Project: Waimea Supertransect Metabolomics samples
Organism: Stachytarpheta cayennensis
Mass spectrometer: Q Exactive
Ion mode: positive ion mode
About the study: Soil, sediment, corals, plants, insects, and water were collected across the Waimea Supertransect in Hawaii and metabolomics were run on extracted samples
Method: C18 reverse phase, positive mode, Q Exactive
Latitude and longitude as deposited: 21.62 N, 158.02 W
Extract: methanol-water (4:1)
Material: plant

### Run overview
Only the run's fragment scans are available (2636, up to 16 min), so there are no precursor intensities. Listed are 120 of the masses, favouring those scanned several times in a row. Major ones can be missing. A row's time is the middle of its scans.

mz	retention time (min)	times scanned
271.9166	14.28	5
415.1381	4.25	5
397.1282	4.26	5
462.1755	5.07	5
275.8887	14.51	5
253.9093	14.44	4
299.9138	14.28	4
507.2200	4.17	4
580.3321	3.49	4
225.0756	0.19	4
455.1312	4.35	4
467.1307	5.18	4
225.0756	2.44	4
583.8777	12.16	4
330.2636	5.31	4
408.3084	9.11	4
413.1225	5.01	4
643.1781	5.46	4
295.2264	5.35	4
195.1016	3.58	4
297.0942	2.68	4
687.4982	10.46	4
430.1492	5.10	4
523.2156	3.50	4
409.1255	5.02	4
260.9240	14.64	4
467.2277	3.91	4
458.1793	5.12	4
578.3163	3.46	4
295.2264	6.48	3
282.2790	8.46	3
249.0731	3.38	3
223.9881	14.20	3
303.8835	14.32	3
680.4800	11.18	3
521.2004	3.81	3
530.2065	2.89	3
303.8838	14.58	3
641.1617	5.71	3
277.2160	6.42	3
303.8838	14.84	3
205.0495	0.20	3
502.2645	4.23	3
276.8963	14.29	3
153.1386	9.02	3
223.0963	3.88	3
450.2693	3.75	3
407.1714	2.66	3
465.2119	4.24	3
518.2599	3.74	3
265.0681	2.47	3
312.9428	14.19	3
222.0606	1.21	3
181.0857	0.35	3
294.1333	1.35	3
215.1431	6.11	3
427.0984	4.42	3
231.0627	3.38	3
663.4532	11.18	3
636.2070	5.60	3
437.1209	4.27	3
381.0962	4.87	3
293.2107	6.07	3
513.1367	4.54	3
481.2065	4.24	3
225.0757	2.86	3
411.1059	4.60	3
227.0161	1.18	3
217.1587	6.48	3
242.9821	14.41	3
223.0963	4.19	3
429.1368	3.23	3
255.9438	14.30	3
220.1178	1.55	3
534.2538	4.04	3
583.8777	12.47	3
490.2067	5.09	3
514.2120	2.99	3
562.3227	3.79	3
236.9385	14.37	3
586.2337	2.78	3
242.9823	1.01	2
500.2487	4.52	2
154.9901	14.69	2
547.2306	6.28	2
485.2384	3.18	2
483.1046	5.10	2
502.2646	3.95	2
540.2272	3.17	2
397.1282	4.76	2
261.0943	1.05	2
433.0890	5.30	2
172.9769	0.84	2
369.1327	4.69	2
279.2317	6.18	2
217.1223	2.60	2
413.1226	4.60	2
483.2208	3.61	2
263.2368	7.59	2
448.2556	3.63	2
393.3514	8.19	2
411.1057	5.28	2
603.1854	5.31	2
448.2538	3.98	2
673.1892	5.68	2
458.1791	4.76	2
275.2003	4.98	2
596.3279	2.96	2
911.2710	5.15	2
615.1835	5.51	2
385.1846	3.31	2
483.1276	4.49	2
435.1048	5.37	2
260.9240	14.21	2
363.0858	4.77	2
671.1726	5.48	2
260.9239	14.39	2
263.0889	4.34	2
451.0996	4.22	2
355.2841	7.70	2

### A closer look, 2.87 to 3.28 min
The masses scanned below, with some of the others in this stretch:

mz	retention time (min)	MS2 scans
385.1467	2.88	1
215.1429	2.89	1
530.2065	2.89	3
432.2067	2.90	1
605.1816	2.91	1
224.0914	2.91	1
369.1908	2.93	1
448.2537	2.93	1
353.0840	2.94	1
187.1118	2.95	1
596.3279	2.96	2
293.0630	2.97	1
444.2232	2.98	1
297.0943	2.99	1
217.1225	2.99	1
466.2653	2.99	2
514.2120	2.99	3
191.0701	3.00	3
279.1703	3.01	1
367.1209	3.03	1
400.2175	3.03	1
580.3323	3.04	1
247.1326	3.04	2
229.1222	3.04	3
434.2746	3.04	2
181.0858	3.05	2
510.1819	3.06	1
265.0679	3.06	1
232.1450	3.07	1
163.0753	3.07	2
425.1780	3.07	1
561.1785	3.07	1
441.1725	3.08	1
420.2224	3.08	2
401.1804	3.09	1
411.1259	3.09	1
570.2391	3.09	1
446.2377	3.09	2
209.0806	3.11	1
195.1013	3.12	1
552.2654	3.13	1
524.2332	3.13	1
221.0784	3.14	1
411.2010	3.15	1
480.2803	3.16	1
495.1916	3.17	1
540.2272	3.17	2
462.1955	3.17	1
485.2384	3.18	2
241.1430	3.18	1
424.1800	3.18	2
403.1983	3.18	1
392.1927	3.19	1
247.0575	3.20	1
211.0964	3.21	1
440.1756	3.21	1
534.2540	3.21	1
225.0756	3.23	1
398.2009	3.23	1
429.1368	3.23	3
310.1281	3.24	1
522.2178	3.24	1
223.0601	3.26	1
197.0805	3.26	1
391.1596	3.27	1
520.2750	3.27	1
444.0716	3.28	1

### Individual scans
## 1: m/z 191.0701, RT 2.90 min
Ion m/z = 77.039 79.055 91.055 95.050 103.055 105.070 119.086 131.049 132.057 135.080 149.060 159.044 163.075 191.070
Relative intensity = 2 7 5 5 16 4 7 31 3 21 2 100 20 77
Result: Assigned ions: 159.044 C10H7O2+, 131.049 C9H7O+. Ion formula C11H11O3+; adduct and structure open. May be an in-source fragment. (p = 1.00)

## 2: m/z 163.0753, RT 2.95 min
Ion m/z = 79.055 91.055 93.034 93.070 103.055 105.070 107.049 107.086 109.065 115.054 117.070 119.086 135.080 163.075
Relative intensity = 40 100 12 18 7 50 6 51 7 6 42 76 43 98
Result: Fragment formulas: 135.080 C9H11O+, 119.086 C9H11+, 117.070 C9H9+, 107.086 C8H11+, 105.070 C8H9+, 91.055 C7H7+. Ion formula C10H11O2+; adduct and structure open. (p = 1.00)

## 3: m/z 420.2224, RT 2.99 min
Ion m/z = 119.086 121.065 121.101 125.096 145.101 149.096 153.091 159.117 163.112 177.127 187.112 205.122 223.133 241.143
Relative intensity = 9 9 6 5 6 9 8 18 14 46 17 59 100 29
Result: Level 3: related to the [M+NH4]+ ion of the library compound, C=CC1(C)CC(O)C2C(C)C(=O)OC2C1C(C)=COC1OC(CO)C(O)C(O)C1O, with -C2H2 (-26.0157 Da). 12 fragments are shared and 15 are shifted. That gives C19H30O9 ([M+NH4]+). Treat the relationship as a lead only.

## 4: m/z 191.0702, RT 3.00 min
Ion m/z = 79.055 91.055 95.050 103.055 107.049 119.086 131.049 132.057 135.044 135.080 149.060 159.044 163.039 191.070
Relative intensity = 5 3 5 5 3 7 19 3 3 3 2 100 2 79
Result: Ion formula C11H11O3+; adduct and structure open. (p = 1.00)

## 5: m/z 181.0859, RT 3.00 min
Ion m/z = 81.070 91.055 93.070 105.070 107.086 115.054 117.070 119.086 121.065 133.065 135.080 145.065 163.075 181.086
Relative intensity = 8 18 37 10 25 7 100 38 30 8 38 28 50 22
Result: Peaks explained: 163.075 C10H11O2+, 135.080 C9H11O+, 119.086 C9H11+, 117.070 C9H9+. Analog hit: Loliolide | CC1(C)CC(O)CC2(C)OC(=O)C=C12 | [M+H]+ | delta -16.0313 | -CH4. 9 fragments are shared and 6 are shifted. Formula C10H12O3, [M+H]+. The scaffold is a hypothesis.

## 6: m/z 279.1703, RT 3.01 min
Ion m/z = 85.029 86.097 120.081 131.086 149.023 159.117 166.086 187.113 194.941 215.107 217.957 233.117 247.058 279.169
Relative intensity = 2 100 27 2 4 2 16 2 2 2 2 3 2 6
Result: [M+H]+ of C15H22N2O3; a weak lead is H-Leu-Phe-OH, CC(C)CC(N)C(=O)NC(Cc1ccccc1)C(=O)O or something close to it. (p = 0.52) Likely class: Carboxylic acids and derivatives.

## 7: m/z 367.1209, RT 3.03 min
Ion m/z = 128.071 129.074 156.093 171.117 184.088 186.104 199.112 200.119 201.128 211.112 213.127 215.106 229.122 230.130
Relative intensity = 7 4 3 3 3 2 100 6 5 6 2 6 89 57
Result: By mass alone: 128.071 C6H10NO2+. Formula candidates: C18H23O6S+ 0.41; C21H20ClN2O2+ 0.12; C20H20N2O3P+ 0.10.

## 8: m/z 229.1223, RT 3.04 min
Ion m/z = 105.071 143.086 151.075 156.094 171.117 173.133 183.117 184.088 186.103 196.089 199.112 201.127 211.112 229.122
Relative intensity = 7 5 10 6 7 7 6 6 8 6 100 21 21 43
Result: Fragments: 211.112 C15H15O+, 201.127 C14H17O+, 199.112 C14H15O+, 173.133 C13H17+, 151.075 C9H11O2+, 105.071 C8H9+. Ion formula C15H17O2+; adduct and structure open. May be an in-source fragment. (p = 1.00)

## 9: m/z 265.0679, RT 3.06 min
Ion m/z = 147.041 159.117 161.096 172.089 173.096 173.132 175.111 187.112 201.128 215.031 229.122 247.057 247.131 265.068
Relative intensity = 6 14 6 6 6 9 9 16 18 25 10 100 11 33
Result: Mass differences fit H2O to 247.057. C11H14NaO6+; most likely C11H14O6 as [M+Na]+. No structure assigned. This scan alone may not settle the call. (p = 0.91).
Possible structures for C11H14O6 [M+Na]+ (probability): COC(=O)C1=COC(O)C2C(C)=CC(O)C12O, p=0.08 | COC(=O)C1=COC(O)C2C(CO)=CCC12O (in silico), p=0.04 | other, p=0.88

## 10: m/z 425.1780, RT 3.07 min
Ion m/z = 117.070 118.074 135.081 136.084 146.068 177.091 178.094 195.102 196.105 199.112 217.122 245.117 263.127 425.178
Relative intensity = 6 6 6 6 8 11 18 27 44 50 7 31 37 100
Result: Comes out with scan 3, and the two masses fit one molecule, C19H30O9, as [M+NH4]+ there and [M+Na]+ here. That would make the ion C19H30NaO9+.

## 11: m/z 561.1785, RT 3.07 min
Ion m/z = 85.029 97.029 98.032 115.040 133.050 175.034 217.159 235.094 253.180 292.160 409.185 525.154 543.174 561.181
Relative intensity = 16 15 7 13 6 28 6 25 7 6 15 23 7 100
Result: Tentative composition C22H34NaO15+. This ion alone may not settle the call. (p = 0.68)

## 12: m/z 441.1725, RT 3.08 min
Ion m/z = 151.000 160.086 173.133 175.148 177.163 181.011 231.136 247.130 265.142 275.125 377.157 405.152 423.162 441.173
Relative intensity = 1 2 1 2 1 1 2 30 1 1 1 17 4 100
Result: Mass differences fit H2O to 423.162, 2 H2O to 405.152. Tentative composition C19H30NaO10+. (p = 0.66).
Possible structures for C19H30O10 [M+Na]+ (probability): O=C(O)CCCCCCCCC1OC(O)CC1C1(O)C(=O)OC2C(O)COC21O, p=0.24 | other, p=0.76

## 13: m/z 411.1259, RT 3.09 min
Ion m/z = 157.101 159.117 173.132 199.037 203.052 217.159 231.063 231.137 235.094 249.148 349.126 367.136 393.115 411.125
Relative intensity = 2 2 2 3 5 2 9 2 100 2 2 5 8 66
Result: C17H24NaO10+; most likely C17H24O10 as [M+Na]+. No structure assigned. (p = 0.98)

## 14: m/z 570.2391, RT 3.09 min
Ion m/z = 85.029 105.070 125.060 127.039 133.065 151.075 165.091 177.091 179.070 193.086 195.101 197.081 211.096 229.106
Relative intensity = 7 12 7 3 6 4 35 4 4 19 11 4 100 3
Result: Assigned product ions: 211.096 C11H15O4+, 195.101 C11H15O3+, 193.086 C11H13O3+, 165.091 C10H13O2+, 105.070 C8H9+, 85.029 C4H5O2+. C23H40NO15+; most likely C23H36O15 as [M+NH4]+. No structure assigned. (p = 0.99) Likely class: Prenol lipids.

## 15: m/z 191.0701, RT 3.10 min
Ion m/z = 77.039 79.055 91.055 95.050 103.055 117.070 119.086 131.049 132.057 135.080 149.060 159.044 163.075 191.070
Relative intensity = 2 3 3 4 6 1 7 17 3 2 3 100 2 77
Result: Level 3: related to the [M+H-H2O]+ ion of Sinapyl alcohol, COc1cc(C=CCO)cc(OC)c1O, with -H2 (-2.0157 Da). (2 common, 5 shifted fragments) That gives C11H11O3+. The link is tentative.

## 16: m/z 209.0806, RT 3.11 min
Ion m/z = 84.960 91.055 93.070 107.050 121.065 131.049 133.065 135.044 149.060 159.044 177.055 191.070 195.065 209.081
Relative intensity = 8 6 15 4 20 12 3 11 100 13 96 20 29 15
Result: Ion formula C11H13O4+; adduct and structure open. (p = 1.00)

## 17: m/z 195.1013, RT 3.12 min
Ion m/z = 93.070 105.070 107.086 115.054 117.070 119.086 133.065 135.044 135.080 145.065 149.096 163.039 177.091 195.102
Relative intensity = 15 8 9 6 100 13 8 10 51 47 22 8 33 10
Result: Assigned ions: 177.091 C11H13O2+, 145.065 C10H9O+, 135.080 C9H11O+, 117.070 C9H9+. Ion formula C11H15O3+; adduct and structure open. (p = 1.00)

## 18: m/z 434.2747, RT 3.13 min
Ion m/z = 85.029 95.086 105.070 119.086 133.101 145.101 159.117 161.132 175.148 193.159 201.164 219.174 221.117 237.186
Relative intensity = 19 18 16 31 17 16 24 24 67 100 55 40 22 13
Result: C21H40NO8+; most likely C21H36O8 as [M+NH4]+. No structure assigned. (p = 0.99)

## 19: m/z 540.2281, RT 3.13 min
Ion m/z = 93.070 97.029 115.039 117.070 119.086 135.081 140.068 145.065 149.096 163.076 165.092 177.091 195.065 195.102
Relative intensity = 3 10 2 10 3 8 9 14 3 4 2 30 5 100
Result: Assigned ions: 195.102 C11H15O3+, 177.091 C11H13O2+, 145.065 C10H9O+, 135.081 C9H11O+, 117.070 C9H9+, 97.029 C5H5O2+. C22H38NO14+; most likely C22H34O14 as [M+NH4]+. No structure assigned. (p = 0.96)

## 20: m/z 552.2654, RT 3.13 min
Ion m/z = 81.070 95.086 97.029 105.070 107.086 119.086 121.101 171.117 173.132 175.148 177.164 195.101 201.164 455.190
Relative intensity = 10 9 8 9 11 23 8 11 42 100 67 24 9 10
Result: C24H42NO13+; most likely C24H38O13 as [M+NH4]+. No structure assigned. This scan alone may not settle the call. (p = 0.84)

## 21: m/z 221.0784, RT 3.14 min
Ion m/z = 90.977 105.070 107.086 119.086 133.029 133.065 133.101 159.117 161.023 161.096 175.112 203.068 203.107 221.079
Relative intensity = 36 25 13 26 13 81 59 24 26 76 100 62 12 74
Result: Mass differences fit H2O to 203.068. Ion formula C10H14NaO4+; adduct and structure open. This scan alone may not settle the call.

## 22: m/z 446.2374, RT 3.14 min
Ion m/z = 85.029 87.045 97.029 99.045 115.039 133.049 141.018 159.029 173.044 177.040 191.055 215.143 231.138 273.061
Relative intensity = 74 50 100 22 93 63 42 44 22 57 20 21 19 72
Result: C21H36NO9+; most likely C21H32O9 as [M+NH4]+. No structure assigned. This scan alone may not settle the call. (p = 0.78)

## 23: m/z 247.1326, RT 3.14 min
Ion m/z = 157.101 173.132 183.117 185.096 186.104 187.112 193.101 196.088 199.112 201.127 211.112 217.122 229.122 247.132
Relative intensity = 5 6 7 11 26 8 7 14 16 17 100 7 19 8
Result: Ion formula C15H19O3+; adduct and structure open. (p = 1.00)

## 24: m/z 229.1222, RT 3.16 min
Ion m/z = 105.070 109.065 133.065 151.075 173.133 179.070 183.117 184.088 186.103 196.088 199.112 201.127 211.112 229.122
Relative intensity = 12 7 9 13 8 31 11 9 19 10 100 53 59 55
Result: Ion formula C15H17O2+; adduct and structure open. (p = 1.00)

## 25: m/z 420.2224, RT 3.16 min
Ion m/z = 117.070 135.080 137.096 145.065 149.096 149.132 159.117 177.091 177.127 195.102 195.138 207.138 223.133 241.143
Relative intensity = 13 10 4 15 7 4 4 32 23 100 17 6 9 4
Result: Peaks explained: 195.138 C12H19O2+, 195.102 C11H15O3+, 177.127 C12H17O+, 177.091 C11H13O2+. C19H34NO9+; most likely C19H30O9 as [M+NH4]+. No structure assigned. (p = 0.80)

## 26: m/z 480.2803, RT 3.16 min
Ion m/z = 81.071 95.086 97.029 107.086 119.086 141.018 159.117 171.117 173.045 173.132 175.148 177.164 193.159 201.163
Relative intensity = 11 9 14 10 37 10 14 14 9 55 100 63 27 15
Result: Fragment formulas: 201.163 C15H21+, 193.159 C13H21O+, 177.164 C13H21+, 175.148 C13H19+, 173.132 C13H17+, 119.086 C9H11+. Tentative composition C22H42NO10+. (p = 0.69)

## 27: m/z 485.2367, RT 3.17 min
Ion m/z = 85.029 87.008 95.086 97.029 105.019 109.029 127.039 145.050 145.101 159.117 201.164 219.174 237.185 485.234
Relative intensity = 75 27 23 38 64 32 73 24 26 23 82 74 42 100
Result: By mass alone: 127.039 C6H7O3+, 109.029 C6H5O2+, 105.019 C3H5O4+, 97.029 C5H5O2+, 85.029 C4H5O2+. Formula candidates: C24H37O10+ 0.32.

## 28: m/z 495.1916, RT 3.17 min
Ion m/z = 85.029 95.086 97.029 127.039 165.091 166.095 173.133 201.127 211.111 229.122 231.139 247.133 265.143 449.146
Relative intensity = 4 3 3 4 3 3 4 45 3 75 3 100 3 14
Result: Formula candidates: C30H27N2O5+ 0.21.

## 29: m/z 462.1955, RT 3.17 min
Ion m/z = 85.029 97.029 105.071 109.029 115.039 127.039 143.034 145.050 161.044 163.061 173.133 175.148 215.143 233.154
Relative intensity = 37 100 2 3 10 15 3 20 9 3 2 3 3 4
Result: Fragments: 145.050 C6H9O4+, 127.039 C6H7O3+, 97.029 C5H5O2+, 85.029 C4H5O2+. C20H32NO11+; most likely C20H28O11 as [M+NH4]+. No structure assigned. (p = 0.96) Likely class: Organooxygen compounds.

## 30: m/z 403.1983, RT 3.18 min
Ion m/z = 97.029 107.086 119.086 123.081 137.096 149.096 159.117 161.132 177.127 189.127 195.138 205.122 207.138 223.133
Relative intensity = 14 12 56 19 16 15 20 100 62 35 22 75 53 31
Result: By mass alone: 161.132 C12H17+, 159.117 C12H15+, 137.096 C9H13O+, 123.081 C8H11O+, 119.086 C9H11+.

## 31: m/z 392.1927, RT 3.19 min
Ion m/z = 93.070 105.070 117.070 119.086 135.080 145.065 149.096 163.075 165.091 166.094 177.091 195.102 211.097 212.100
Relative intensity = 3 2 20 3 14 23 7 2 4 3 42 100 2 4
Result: Peaks explained: 195.102 C11H15O3+, 177.091 C11H13O2+, 149.096 C10H13O+, 145.065 C10H9O+, 135.080 C9H11O+, 117.070 C9H9+. C17H30NO9+; most likely C17H26O9 as [M+NH4]+. No structure assigned. (p = 0.92)

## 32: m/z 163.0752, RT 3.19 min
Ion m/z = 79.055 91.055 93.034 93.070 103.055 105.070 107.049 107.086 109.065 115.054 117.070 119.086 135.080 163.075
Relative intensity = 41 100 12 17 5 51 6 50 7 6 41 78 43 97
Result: Appears at about the same time as scan 5, and together they fit one molecule, C10H12O3, as [M+H]+ there and [M+H-H2O]+ here. So this ion is probably C10H11O2+.

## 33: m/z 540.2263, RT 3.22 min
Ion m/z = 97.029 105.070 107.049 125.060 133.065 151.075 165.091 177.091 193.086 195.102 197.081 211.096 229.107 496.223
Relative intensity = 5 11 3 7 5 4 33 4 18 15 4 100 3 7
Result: C22H38NO14+; most likely C22H34O14 as [M+NH4]+. No structure assigned. (p = 0.99) Likely class: Prenol lipids.

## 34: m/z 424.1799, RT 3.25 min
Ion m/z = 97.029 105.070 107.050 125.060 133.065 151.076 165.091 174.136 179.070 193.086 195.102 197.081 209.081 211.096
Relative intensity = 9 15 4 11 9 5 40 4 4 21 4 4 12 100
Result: Tentative composition C17H30NO11+. (p = 0.61)

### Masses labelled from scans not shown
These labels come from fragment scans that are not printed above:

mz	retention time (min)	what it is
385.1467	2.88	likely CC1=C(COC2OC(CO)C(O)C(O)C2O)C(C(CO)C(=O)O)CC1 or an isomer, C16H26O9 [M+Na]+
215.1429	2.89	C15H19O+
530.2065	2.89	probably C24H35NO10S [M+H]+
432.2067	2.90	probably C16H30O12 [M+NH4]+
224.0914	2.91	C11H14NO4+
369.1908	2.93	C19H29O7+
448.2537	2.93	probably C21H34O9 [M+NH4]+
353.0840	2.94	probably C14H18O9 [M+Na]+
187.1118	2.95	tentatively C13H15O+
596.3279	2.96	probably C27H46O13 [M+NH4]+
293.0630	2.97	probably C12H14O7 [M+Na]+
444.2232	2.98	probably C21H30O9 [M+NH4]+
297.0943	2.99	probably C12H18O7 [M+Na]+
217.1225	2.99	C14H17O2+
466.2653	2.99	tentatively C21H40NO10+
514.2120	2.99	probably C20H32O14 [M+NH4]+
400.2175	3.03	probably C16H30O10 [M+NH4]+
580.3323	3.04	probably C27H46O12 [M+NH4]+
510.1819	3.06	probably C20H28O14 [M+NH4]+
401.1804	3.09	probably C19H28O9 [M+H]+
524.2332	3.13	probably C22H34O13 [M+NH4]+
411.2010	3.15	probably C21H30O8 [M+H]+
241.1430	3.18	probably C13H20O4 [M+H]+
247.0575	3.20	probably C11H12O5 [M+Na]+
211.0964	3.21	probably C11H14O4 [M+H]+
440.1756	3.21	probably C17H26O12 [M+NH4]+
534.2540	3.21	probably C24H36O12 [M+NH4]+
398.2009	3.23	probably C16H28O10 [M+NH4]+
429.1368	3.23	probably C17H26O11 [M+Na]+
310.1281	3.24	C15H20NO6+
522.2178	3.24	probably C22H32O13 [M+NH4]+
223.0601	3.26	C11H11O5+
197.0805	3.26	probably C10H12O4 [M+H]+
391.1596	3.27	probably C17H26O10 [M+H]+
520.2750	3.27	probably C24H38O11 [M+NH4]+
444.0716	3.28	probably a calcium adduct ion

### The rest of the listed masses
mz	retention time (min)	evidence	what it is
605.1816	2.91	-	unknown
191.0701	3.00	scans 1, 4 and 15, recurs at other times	C11H11O3+ (perhaps background, or a peak's tail)
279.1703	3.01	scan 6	tentatively H-Leu-Phe-OH or an isomer, C15H22N2O3 [M+H]+
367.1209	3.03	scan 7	unknown
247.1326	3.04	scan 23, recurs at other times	C15H19O3+ (perhaps background, or a peak's tail)
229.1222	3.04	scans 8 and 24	C15H17O2+
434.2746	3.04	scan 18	probably C21H36O8 [M+NH4]+
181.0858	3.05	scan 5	probably C10H12O3 [M+H]+
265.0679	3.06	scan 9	probably C11H14O6 [M+Na]+
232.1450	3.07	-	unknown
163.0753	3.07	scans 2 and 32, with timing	probably [M+H-H2O]+ of the molecule that gives 181.0858 (C10H12O3)
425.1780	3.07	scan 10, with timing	probably [M+Na]+ of the molecule that gives 420.2224 (C19H30O9)
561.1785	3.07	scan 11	tentatively C22H34NaO15+
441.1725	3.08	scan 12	tentatively C19H30NaO10+
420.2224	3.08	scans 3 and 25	probably C19H30O9 [M+NH4]+
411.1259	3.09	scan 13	probably C17H24O10 [M+Na]+
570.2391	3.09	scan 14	probably C23H36O15 [M+NH4]+
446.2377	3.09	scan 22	probably C21H32O9 [M+NH4]+
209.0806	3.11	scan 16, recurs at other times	C11H13O4+ (perhaps background, or a peak's tail)
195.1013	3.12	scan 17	C11H15O3+
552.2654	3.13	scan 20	probably C24H38O13 [M+NH4]+
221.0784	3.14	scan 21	probably C10H14NaO4+
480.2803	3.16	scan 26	tentatively C22H42NO10+
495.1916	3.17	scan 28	unknown
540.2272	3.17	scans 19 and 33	probably C22H34O14 [M+NH4]+
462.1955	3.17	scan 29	probably C20H28O11 [M+NH4]+
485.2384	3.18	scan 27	unknown
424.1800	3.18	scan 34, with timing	probably [M+NH4]+ of the molecule that gives 429.1368 (C17H26O11)
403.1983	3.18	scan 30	unknown
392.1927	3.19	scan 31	probably C17H26O9 [M+NH4]+
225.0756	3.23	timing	probably [M+H]+ of the molecule that gives 247.0575 (C11H12O5)

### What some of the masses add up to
- At 3.05 min, 2 masses probably come from one molecule, C10H12O3: 181.0858 [M+H]+ and 163.0753 [M+H-H2O]+.
- At 3.08 min, 2 masses probably come from one molecule, C19H30O9: 420.2224 [M+NH4]+ and 425.1780 [M+Na]+.
- At 3.20 min, 2 masses probably come from one molecule, C11H12O5: 247.0575 [M+Na]+ and 225.0756 [M+H]+.
- At 3.23 min, 2 masses probably come from one molecule, C17H26O11: 429.1368 [M+Na]+ and 424.1800 [M+NH4]+.